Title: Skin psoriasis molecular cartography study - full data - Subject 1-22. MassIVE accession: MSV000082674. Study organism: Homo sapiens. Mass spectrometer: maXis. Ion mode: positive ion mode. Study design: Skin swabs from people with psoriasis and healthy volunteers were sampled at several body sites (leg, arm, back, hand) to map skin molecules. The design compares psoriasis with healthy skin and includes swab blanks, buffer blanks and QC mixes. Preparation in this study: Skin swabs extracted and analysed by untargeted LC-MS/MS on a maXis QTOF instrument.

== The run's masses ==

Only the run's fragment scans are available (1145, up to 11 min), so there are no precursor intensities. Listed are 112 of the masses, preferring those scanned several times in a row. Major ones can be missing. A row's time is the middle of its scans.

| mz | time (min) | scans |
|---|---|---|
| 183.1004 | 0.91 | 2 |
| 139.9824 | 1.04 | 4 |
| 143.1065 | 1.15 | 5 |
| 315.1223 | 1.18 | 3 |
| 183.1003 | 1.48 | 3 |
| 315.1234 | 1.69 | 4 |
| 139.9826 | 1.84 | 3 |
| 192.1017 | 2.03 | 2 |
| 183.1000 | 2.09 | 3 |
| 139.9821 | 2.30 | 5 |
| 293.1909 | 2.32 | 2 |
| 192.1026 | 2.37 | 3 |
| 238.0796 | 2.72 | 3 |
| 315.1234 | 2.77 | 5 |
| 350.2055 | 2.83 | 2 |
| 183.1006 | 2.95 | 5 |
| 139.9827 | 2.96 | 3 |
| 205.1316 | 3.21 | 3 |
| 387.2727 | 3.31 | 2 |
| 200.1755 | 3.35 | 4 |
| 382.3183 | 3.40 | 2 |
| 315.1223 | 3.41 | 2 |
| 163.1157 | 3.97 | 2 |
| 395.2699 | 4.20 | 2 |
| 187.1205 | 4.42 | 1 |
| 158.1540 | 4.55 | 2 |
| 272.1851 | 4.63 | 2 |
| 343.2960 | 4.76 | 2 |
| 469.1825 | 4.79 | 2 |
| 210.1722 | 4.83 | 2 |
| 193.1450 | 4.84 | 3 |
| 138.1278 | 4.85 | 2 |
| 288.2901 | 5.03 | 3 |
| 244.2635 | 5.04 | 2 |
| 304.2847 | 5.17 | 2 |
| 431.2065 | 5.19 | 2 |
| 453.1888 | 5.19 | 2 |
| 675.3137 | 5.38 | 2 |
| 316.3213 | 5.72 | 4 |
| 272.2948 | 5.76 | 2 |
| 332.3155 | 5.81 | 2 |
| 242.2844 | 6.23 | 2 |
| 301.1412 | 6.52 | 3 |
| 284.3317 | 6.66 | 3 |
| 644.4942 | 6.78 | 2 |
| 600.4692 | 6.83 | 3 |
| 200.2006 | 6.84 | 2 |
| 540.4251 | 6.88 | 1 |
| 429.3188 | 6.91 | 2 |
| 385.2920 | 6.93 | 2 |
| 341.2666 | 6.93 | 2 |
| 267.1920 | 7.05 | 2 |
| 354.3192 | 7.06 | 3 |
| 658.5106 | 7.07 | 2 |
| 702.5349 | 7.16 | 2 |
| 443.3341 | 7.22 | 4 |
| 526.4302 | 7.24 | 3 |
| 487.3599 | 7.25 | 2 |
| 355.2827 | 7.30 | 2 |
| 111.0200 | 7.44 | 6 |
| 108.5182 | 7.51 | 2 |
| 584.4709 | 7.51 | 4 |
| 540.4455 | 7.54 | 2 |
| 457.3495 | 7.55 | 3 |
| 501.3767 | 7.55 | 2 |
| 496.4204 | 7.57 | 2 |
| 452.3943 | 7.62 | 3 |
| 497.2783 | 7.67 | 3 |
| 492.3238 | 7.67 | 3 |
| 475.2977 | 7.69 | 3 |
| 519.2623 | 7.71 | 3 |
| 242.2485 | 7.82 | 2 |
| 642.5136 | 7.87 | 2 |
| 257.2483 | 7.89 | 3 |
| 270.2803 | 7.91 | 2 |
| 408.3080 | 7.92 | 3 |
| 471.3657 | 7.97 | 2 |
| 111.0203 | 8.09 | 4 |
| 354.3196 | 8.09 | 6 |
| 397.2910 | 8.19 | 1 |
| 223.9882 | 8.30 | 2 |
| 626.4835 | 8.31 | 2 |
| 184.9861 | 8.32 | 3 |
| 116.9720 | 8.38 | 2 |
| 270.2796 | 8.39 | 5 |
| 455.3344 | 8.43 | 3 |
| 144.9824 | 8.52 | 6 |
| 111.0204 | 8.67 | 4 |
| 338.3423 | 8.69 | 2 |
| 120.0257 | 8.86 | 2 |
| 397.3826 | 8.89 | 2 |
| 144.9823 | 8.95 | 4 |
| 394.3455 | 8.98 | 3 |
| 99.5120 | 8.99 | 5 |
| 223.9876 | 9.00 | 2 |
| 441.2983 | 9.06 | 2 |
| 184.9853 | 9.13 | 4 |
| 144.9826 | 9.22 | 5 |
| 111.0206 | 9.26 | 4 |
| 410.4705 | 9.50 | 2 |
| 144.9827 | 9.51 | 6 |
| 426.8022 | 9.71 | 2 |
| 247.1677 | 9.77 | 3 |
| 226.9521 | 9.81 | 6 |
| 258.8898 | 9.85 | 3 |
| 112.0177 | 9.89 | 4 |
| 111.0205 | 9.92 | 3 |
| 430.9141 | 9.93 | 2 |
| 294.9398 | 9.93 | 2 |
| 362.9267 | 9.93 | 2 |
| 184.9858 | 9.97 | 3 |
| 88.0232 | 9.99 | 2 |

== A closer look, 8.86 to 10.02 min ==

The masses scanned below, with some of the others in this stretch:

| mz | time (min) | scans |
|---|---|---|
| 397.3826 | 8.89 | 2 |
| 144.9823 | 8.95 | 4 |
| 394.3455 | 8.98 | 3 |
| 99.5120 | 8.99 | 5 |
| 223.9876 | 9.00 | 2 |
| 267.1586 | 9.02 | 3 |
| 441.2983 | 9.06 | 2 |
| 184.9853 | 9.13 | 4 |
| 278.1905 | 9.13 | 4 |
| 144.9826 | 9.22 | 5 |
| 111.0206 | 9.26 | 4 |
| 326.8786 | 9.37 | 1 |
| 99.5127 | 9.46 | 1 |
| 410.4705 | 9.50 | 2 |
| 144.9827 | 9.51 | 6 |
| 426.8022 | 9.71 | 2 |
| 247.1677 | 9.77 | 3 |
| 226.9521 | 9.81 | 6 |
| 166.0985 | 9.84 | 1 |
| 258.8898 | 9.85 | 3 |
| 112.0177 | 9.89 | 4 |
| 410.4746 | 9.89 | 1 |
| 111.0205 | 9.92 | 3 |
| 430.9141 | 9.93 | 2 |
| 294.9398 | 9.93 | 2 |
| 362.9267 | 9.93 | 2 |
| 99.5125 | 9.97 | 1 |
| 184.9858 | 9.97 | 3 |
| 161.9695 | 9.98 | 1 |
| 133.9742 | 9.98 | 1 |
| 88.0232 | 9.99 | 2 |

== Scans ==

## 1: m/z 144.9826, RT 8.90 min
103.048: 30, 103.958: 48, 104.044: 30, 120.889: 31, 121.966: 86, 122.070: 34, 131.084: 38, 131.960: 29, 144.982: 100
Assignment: Best ion formula, uncertain: C5H2N2NaS+. Some main peaks are unassigned, so the spectrum may be mixed.

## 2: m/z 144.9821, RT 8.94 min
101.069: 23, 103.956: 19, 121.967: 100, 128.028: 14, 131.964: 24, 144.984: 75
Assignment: Best ion formula, uncertain: C5H2N2NaS+. This scan alone may not settle the call. Some main peaks are unassigned, so the spectrum may be mixed.

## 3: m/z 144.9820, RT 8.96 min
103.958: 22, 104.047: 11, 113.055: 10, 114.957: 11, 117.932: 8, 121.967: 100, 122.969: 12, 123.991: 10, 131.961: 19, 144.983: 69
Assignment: Likely inorganic or metal-containing ion.

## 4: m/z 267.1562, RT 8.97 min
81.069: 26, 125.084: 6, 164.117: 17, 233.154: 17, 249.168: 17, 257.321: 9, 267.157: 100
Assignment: Best ion formula, uncertain: C13H24NaO4+.

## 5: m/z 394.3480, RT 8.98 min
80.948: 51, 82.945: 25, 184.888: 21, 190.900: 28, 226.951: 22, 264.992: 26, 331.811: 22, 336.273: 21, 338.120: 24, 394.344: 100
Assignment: Best ion formula, uncertain: C28H44N+. This scan alone may not settle the call. Some main peaks are unassigned, so the spectrum may be mixed.

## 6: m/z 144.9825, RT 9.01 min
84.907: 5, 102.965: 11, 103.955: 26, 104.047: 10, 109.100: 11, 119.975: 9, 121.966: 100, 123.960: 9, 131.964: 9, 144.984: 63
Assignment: Composition C5H2N2NaS+; not identified further. This scan alone may not settle the call. Some main peaks are unassigned, so the spectrum may be mixed.

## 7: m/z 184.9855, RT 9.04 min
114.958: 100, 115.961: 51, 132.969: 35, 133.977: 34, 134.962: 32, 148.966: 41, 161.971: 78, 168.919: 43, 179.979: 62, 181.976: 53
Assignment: Likely inorganic or metal-containing ion. This scan alone may not settle the call.

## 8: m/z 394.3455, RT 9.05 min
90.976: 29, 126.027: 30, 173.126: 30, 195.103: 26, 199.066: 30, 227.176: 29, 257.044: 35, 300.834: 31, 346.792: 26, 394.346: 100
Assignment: Best ion formula, uncertain: C28H44N+. This scan alone may not settle the call. Some main peaks are unassigned, so the spectrum may be mixed.

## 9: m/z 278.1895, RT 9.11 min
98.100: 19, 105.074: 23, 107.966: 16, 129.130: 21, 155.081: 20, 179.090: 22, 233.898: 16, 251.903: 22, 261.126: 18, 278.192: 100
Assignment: Best ion formula, uncertain: C20H24N+. This scan alone may not settle the call. Some main peaks are unassigned, so the spectrum may be mixed.

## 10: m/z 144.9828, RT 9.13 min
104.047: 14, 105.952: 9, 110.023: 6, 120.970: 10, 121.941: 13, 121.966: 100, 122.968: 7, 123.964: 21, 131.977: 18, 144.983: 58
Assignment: Best ion formula, uncertain: C5H2N2NaS+. This scan alone may not settle the call. Some main peaks are unassigned, so the spectrum may be mixed.

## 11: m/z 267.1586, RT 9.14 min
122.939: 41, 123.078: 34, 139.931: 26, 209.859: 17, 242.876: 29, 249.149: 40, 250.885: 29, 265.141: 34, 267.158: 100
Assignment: Mass differences fit H2O to 249.149. Best ion formula, uncertain: C15H23O4+.

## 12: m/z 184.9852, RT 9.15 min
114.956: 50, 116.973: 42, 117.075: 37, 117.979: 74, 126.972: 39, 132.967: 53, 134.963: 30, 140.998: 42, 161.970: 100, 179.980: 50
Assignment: Likely inorganic or metal-containing ion.

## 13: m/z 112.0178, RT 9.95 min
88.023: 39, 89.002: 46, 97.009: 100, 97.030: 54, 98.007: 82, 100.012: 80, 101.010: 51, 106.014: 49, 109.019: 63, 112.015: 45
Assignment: No confident match or formula.

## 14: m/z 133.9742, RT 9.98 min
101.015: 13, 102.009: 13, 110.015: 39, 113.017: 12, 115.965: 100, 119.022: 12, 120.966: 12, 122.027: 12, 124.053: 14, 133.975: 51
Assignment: Mass differences fit H2O to 115.965.

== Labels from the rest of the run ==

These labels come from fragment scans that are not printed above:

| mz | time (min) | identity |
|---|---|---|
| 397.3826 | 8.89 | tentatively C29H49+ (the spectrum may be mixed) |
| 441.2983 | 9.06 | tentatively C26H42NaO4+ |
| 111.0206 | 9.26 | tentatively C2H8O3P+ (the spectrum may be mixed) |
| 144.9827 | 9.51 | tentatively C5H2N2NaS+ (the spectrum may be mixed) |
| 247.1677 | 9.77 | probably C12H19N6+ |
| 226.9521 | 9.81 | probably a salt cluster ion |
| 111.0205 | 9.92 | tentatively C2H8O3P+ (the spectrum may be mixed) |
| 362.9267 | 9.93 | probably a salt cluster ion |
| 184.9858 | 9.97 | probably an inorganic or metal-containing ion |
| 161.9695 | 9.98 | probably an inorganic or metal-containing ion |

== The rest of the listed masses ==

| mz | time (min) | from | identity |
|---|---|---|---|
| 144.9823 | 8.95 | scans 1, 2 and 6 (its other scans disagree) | tentatively C5H2N2NaS+ (the spectrum may be mixed) |
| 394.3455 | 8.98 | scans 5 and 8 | tentatively C28H44N+ (the spectrum may be mixed) |
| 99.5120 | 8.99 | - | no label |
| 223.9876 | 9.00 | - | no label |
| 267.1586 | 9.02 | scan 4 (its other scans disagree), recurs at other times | tentatively C13H24NaO4+ (perhaps background, or a peak's tail) |
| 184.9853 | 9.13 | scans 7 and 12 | probably an inorganic or metal-containing ion |
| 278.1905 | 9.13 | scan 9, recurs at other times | tentatively C20H24N+ (the spectrum may be mixed) (perhaps background, or a peak's tail) |
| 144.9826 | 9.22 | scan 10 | tentatively C5H2N2NaS+ (the spectrum may be mixed) |
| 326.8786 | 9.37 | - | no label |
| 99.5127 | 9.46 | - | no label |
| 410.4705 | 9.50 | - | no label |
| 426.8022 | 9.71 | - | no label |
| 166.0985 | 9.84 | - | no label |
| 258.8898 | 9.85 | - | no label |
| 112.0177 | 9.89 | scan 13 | no label |
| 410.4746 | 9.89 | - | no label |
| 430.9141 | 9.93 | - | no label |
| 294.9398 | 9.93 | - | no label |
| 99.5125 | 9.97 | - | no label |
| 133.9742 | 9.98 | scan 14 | no label |
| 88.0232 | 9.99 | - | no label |